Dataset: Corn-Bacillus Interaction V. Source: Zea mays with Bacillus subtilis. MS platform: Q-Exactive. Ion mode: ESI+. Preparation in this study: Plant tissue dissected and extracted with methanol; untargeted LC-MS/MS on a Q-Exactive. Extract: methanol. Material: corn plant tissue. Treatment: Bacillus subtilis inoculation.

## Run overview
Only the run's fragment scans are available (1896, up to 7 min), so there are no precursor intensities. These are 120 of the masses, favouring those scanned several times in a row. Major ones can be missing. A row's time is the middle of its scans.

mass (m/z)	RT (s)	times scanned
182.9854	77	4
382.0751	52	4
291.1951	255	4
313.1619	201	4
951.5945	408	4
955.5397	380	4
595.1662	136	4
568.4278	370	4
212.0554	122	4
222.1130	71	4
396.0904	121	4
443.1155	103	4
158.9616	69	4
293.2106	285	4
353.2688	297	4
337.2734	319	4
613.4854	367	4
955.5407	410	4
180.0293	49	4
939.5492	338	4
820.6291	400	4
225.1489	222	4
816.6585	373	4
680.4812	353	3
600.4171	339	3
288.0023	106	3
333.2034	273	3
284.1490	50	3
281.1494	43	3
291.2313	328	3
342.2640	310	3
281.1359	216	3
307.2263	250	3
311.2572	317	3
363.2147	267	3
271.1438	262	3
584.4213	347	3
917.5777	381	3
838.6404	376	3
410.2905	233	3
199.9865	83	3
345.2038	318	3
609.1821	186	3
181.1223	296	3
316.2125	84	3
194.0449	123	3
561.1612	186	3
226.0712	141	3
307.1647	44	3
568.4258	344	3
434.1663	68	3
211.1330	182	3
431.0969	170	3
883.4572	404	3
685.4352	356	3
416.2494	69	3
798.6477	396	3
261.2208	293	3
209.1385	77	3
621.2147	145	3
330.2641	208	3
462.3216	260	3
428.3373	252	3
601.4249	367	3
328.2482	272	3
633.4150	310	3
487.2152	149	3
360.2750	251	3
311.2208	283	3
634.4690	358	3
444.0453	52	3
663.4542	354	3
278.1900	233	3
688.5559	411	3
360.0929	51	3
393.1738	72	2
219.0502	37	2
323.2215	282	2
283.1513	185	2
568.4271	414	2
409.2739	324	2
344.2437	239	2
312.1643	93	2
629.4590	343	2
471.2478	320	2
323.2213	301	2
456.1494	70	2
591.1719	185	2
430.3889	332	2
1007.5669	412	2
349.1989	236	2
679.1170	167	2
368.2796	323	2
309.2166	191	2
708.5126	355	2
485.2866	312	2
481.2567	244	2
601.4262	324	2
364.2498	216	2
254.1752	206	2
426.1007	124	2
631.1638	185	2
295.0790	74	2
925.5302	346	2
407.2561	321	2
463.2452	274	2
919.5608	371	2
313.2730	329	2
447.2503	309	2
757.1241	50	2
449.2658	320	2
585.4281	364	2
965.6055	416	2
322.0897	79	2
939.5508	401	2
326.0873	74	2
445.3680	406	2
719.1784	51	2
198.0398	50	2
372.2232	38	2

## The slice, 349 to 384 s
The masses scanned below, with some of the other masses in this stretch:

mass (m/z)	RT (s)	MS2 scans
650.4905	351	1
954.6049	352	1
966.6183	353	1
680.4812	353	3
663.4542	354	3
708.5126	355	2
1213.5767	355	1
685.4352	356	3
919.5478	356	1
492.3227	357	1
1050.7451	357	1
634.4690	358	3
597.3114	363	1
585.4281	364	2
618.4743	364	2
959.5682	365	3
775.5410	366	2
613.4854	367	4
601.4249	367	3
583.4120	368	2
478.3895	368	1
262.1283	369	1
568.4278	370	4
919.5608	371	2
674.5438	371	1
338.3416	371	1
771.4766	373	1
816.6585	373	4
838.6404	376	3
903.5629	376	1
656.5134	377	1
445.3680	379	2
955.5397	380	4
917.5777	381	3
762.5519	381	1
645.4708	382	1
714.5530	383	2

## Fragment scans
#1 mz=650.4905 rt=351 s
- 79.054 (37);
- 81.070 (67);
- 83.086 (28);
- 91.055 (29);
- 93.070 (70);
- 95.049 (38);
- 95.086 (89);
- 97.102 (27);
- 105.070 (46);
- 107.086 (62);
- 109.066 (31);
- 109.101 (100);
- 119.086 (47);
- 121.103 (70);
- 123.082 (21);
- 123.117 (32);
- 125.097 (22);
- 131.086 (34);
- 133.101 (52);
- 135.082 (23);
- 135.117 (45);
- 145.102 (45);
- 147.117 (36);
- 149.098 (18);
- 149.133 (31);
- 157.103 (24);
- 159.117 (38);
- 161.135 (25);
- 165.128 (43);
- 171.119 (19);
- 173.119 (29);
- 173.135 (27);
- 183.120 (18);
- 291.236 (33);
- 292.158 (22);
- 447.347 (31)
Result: Small ions: 165.128 C11H17O+, 159.117 C12H15+, 149.133 C11H17+, 147.117 C11H15+, 145.102 C11H13+, 135.117 C10H15+, 133.101 C10H13+, 131.086 C10H11+, 123.117 C9H15+, 119.086 C9H11+, 109.101 C8H13+, 107.086 C8H11+, 105.070 C8H9+, 97.102 C7H13+, 95.086 C7H11+, 93.070 C7H9+, 91.055 C7H7+, 83.086 C6H11+, 81.070 C6H9+, 79.054 C6H7+. Often a marker: 91.055 (benzyl or tropylium); isomers are possible. No confident formula. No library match.

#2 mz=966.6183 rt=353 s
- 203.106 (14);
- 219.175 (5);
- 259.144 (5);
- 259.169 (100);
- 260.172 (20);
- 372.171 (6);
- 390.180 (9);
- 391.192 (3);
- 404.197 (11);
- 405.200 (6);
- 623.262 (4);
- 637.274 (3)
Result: C56H90NO8P2+; most likely C28H43O4P as [2M+NH4]+. No structure assigned. This ion alone may not settle the call. Estimated probability 0.73.
Fragment ions: m/z 203.106 C13H15O2+; m/z 219.175 C15H23O+; m/z 259.169 C17H23O2+

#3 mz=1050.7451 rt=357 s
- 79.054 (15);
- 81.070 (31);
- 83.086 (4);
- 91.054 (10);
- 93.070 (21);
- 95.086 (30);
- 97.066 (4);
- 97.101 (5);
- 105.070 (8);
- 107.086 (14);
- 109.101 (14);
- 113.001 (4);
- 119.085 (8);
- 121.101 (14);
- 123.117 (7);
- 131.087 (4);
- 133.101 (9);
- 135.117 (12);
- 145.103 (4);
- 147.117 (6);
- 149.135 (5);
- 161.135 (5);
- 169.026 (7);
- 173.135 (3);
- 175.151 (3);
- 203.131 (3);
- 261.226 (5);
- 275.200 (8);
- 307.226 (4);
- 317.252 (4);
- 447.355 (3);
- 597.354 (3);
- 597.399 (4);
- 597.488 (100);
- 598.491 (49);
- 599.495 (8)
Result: Small ions: 147.117 C11H15+, 135.117 C10H15+, 133.101 C10H13+, 123.117 C9H15+, 121.101 C9H13+, 119.085 C9H11+, 109.101 C8H13+, 107.086 C8H11+, 105.070 C8H9+, 97.101 C7H13+, 95.086 C7H11+, 93.070 C7H9+, 91.054 C7H7+, 81.070 C6H9+, 79.054 C6H7+. No confident formula. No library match.

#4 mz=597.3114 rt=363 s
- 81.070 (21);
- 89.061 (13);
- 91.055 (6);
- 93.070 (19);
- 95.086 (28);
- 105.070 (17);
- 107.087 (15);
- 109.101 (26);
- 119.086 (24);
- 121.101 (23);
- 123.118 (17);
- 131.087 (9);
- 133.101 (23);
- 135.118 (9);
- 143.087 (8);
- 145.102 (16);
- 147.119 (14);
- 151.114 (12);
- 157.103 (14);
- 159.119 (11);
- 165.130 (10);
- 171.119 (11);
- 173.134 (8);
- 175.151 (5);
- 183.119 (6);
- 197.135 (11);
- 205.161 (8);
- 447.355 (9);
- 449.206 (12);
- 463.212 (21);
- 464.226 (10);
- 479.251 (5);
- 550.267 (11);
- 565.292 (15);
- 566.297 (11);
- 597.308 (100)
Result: Small ions: 145.102 C11H13+, 133.101 C10H13+, 121.101 C9H13+, 119.086 C9H11+, 109.101 C8H13+, 105.070 C8H9+, 95.086 C7H11+, 93.070 C7H9+, 91.055 C7H7+, 89.061 C4H9O2+, 81.070 C6H9+. Often a marker: 91.055 (benzyl or tropylium), 89.061 (polyethylene glycol unit); isomers are possible. No confident formula. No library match.

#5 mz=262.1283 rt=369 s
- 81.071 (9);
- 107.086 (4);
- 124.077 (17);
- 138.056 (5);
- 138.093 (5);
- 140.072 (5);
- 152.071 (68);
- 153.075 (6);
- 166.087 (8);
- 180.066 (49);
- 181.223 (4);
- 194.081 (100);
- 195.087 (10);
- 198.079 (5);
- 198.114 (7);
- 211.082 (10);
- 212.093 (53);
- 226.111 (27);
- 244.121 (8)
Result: [M+H]+ of C11H19NO6; a weak lead is Mycosporine serinol, COC1=C(NC(CO)CO)CC(O)(CO)CC1=O or something close to it. Estimated probability 0.61.
Fragment ions: m/z 81.071 C6H9+; m/z 107.086 C8H11+; m/z 124.077 C7H10NO+; m/z 138.056 C7H8NO2+; m/z 152.071 C8H10NO2+; m/z 180.066 C9H10NO3+; m/z 194.081 C10H12NO3+; m/z 212.093 C10H14NO4+
Structure candidates for C11H19NO6 [M+H]+, most likely first: Mycosporine serinol, COC1=C(NC(CO)CO)CC(O)(CO)CC1=O, p=0.46; none of these, p=0.54

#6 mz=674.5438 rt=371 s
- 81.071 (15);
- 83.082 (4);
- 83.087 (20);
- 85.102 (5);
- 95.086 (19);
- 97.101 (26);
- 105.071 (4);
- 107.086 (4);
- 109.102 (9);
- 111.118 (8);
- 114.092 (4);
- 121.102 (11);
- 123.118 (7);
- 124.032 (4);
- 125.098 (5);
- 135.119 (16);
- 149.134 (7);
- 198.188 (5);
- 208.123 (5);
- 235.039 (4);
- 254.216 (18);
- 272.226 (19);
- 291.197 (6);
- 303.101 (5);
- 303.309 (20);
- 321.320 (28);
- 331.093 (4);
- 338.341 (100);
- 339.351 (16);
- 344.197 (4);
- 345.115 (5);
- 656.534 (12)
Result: Losses from the precursor: H2O to 656.534. Small ions: 121.102 C9H13+, 111.118 C8H15+, 109.102 C8H13+, 97.101 C7H13+, 95.086 C7H11+, 83.087 C6H11+, 81.071 C6H9+. No confident formula. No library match.

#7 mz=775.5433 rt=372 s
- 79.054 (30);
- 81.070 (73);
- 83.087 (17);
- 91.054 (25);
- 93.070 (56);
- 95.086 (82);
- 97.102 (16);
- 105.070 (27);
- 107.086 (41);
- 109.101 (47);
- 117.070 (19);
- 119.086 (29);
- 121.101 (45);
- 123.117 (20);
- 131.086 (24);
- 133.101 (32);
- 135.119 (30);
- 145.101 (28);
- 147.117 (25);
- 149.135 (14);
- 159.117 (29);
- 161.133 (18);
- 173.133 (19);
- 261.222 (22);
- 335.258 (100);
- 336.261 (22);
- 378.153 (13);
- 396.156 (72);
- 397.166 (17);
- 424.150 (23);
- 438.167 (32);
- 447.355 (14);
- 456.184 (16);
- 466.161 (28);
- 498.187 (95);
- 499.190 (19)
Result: Small ions: 173.133 C13H17+, 161.133 C12H17+, 159.117 C12H15+, 147.117 C11H15+, 145.101 C11H13+, 133.101 C10H13+, 131.086 C10H11+, 123.117 C9H15+, 121.101 C9H13+, 119.086 C9H11+, 117.070 C9H9+, 109.101 C8H13+, 107.086 C8H11+, 105.070 C8H9+, 97.102 C7H13+, 95.086 C7H11+, 93.070 C7H9+, 91.054 C7H7+, 83.087 C6H11+, 81.070 C6H9+, 79.054 C6H7+. Often a marker: 91.054 (benzyl or tropylium); isomers are possible. No confident formula. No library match.

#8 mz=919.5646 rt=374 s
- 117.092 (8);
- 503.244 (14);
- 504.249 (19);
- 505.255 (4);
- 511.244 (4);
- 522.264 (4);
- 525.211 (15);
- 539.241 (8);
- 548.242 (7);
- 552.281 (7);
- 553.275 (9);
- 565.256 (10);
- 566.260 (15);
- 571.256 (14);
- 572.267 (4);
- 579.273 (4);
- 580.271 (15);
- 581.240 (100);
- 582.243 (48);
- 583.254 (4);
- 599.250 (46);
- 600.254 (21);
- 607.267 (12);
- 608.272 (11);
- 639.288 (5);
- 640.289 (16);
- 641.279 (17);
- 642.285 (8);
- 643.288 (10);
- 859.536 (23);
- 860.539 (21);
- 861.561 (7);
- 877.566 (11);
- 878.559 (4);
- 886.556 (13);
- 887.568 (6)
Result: Best ion formula, uncertain: C55H75N4O8+. A better scan would help confirm this. Estimated probability 0.56.
Fragment ions: m/z 504.249 C29H34N3O5+; m/z 511.244 C28H35N2O7+; m/z 522.264 C34H36NO4+; m/z 525.211 C30H29N4O5+; m/z 553.275 C39H37O3+; m/z 566.260 C31H38N2O8+•; m/z 572.267 C34H38NO7+; m/z 580.271 C36H38NO6+; m/z 581.240 C33H33N4O6+; m/z 583.254 C33H35N4O6+; m/z 599.250 C33H35N4O7+; m/z 607.267 C38H39O7+; m/z 608.272 C36H38N3O6+; m/z 640.289 C38H42NO8+; m/z 859.536 C53H71N4O6+ loss of C2H4O2; m/z 877.566 C54H75N3O7+•

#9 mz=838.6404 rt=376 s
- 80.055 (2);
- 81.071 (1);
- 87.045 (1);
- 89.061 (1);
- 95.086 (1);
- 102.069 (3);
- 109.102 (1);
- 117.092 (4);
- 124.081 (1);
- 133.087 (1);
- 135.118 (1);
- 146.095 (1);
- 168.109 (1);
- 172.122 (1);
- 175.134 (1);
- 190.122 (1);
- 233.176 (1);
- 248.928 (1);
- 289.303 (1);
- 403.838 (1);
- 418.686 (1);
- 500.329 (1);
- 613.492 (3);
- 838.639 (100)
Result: Best ion formula, uncertain: C46H89NNaO10+. This ion alone may not settle the call. Estimated probability 0.83.
Fragment ions: m/z 81.071 C6H9+; m/z 87.045 C4H7O2+; m/z 95.086 C7H11+; m/z 109.102 C8H13+; m/z 135.118 C10H15+; m/z 146.095 C8H13NNa+; m/z 233.176 C12H25O4+; m/z 838.639 C46H89NNaO10+ (precursor)

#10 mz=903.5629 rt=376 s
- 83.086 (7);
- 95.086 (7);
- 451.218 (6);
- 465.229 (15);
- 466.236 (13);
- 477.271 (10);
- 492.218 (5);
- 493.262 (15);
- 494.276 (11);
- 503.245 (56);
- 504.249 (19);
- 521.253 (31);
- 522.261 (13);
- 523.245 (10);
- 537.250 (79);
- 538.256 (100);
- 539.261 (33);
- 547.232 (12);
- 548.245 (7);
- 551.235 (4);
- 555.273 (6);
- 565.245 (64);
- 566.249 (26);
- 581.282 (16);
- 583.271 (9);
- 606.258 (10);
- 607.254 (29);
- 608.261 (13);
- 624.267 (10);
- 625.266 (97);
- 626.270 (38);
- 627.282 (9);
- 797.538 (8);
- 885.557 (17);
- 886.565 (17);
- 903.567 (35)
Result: [M+H]+ of C55H74N4O7; a weak lead is C=Cc1c(C)c2cc3nc(c4c5nc(cc6[nH]c(cc1[nH]2)c(C)c6CC)C(C)=C5C(=O)OC4(O)C(=O)OC)C(CCC(=O)OCC=C(C)CCCC(C)CCCC(C)CCCC(C)C)C3C or something close to it. Estimated probability 0.58.
Fragment ions: m/z 83.086 C6H11+; m/z 95.086 C7H11+; m/z 477.271 C24H37N4O6+; m/z 492.218 C32H30NO4+; m/z 537.250 C32H33N4O4+; m/z 547.232 C33H31N4O4+; m/z 548.245 C35H34NO5+; m/z 565.245 C33H33N4O5+; m/z 583.271 C36H39O7+; m/z 606.258 C36H36N3O6+; m/z 607.254 C35H35N4O6+; m/z 608.261 C37H38NO7+; m/z 624.267 C36H38N3O7+; m/z 625.266 C35H37N4O7+; m/z 627.282 C35H39N4O7+; m/z 885.557 C55H73N4O6+ loss of H2O; m/z 886.565 C55H74N4O6+•; m/z 903.567 C55H75N4O7+ (precursor)

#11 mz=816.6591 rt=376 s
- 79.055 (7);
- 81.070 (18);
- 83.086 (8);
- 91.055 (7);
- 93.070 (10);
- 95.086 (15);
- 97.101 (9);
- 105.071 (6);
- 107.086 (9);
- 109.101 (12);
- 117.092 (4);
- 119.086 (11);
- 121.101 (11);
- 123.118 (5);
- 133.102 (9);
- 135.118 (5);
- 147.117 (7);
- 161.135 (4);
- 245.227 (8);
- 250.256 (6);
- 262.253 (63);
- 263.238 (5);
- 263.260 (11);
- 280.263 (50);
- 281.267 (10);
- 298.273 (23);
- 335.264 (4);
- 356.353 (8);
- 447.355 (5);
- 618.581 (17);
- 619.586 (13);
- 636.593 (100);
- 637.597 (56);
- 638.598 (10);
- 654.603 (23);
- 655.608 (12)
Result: C46H90NO10+; most likely C46H89NO10 as [M+H]+. No structure assigned. Estimated probability 0.85.
Fragment ions: m/z 79.055 C6H7+; m/z 81.070 C6H9+; m/z 83.086 C6H11+; m/z 91.055 C7H7+; m/z 93.070 C7H9+; m/z 95.086 C7H11+; m/z 97.101 C7H13+; m/z 105.071 C8H9+; m/z 107.086 C8H11+; m/z 109.101 C8H13+; m/z 117.092 C6H13O2+; m/z 119.086 C9H11+; m/z 121.101 C9H13+; m/z 133.102 C10H13+; m/z 147.117 C11H15+; m/z 245.227 C18H29+; m/z 262.253 C18H32N+; m/z 263.238 C18H31O+; m/z 280.263 C18H34NO+; m/z 298.273 C18H36NO2+; m/z 356.353 C22H46NO2+; m/z 618.581 C40H76NO3+; m/z 636.593 C40H78NO4+; m/z 654.603 C40H80NO5+

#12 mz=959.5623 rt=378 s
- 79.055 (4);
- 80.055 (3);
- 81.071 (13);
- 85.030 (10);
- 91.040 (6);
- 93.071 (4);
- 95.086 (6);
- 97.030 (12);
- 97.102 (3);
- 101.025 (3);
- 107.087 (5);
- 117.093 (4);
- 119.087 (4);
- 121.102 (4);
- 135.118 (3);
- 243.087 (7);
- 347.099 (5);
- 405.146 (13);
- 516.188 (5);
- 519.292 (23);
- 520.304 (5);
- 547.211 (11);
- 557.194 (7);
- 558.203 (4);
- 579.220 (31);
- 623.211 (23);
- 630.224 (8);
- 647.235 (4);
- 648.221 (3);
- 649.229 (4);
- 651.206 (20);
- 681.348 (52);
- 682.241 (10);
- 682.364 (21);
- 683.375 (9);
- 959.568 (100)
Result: Small ions: 107.087 C8H11+, 97.102 C7H13+, 95.086 C7H11+, 93.071 C7H9+, 91.040 C3H7O3+, 79.055 C6H7+. No confident formula. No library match.

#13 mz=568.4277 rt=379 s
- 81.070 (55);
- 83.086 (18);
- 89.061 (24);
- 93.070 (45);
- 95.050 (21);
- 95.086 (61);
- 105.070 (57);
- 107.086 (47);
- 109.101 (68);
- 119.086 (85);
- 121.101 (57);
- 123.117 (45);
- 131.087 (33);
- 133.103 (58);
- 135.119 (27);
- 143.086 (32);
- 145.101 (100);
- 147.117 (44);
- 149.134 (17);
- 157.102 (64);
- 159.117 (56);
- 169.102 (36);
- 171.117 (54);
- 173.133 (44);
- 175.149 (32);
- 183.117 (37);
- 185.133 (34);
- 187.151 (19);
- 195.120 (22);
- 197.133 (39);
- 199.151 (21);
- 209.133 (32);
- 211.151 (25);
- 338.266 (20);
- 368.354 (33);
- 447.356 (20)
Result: Small ions: 173.133 C13H17+, 171.117 C13H15+, 169.102 C13H13+, 159.117 C12H15+, 157.102 C12H13+, 147.117 C11H15+, 145.101 C11H13+, 143.086 C11H11+, 123.117 C9H15+, 121.101 C9H13+, 119.086 C9H11+, 109.101 C8H13+, 107.086 C8H11+, 105.070 C8H9+, 95.086 C7H11+, 93.070 C7H9+, 89.061 C4H9O2+, 83.086 C6H11+, 81.070 C6H9+. Often a marker: 89.061 (polyethylene glycol unit); isomers are possible. No confident formula. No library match.

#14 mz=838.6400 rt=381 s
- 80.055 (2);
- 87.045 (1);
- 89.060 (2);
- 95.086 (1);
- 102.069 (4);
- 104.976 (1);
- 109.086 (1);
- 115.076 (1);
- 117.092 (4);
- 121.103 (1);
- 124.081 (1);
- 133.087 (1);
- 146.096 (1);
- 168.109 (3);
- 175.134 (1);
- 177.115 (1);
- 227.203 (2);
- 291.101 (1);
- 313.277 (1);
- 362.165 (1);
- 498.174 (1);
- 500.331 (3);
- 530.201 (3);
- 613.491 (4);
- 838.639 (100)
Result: Elutes with scan 11, and the two masses fit one molecule, C46H89NO10, as [M+H]+ there and [M+Na]+ here. So this ion is probably C46H89NNaO10+.

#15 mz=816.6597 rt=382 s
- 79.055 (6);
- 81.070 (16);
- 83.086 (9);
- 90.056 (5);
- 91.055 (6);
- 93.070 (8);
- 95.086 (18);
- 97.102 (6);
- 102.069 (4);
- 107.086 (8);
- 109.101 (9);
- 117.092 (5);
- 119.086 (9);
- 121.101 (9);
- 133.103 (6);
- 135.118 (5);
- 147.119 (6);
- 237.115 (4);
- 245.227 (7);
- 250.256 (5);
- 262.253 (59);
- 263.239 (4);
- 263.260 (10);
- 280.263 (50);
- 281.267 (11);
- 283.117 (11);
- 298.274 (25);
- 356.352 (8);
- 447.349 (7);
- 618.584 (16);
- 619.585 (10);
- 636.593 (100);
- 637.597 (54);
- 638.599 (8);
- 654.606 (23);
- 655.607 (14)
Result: C46H90NO10+; most likely C46H89NO10 as [M+H]+. No structure assigned. Estimated probability 0.85.
Fragment ions: m/z 79.055 C6H7+; m/z 81.070 C6H9+; m/z 83.086 C6H11+; m/z 90.056 C3H8NO2+; m/z 91.055 C7H7+; m/z 93.070 C7H9+; m/z 95.086 C7H11+; m/z 97.102 C7H13+; m/z 107.086 C8H11+; m/z 109.101 C8H13+; m/z 119.086 C9H11+; m/z 121.101 C9H13+; m/z 245.227 C18H29+; m/z 262.253 C18H32N+; m/z 280.263 C18H34NO+; m/z 283.117 C14H19O6+; m/z 298.274 C18H36NO2+; m/z 356.352 C22H46NO2+; m/z 447.349 C28H47O4+; m/z 618.584 C40H76NO3+; m/z 619.585 C44H75O+; m/z 636.593 C40H78NO4+; m/z 654.606 C40H80NO5+; m/z 655.607 C44H79O3+

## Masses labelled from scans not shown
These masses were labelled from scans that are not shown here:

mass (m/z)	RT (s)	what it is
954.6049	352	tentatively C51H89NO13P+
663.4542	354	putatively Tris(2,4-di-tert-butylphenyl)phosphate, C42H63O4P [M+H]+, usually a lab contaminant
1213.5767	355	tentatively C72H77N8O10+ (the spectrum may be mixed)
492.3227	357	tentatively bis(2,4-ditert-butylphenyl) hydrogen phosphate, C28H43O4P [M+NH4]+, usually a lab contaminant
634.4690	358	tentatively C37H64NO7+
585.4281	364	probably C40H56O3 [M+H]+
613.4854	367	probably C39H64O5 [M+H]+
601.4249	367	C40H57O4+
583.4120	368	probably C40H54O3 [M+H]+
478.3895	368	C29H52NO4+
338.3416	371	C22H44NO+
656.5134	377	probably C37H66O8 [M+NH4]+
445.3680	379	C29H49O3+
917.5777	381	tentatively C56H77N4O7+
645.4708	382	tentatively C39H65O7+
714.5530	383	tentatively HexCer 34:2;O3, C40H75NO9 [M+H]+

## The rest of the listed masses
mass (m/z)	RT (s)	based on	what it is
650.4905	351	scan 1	unknown
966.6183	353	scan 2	probably C28H43O4P [2M+NH4]+
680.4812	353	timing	probably [M+NH4]+ of the molecule that gives 663.4542 (putatively Tris(2,4-di-tert-butylphenyl)phosphate), usually a lab contaminant
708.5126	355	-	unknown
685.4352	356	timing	probably [M+Na]+ of the molecule that gives 663.4542 (putatively Tris(2,4-di-tert-butylphenyl)phosphate), usually a lab contaminant
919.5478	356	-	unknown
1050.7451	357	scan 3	unknown
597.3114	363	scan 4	unknown
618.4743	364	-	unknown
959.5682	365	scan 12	unknown
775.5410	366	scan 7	unknown
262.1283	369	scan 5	tentatively Mycosporine serinol or an isomer, C11H19NO6 [M+H]+
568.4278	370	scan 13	unknown
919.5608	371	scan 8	tentatively C55H75N4O8+
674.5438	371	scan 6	unknown
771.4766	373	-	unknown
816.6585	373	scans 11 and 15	probably C46H89NO10 [M+H]+
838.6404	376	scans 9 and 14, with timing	probably [M+Na]+ of the molecule that gives 816.6585 (C46H89NO10)
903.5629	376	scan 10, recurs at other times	tentatively C=Cc1c(C)c2cc3nc(c4c5nc(cc6[nH]c(cc1[nH]2)c(C)c6CC)C(C)=C5C(=O)OC4(O)C(=O)OC)C(CCC(=O)OCC=C(C)CCCC(C)CCCC(C)CCCC(C)C)C3C or an isomer, C55H74N4O7 [M+H]+ (perhaps background, or a peak's tail)
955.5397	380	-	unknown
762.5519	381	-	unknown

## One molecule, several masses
- At 354 s, 3 masses probably come from one molecule, putatively Tris(2,4-di-tert-butylphenyl)phosphate (C42H63O4P), usually a lab contaminant: 663.4542 [M+H]+, 685.4352 [M+Na]+ and 680.4812 [M+NH4]+.
- At 373 s, 2 masses probably come from one molecule, C46H89NO10: 816.6585 [M+H]+ and 838.6404 [M+Na]+.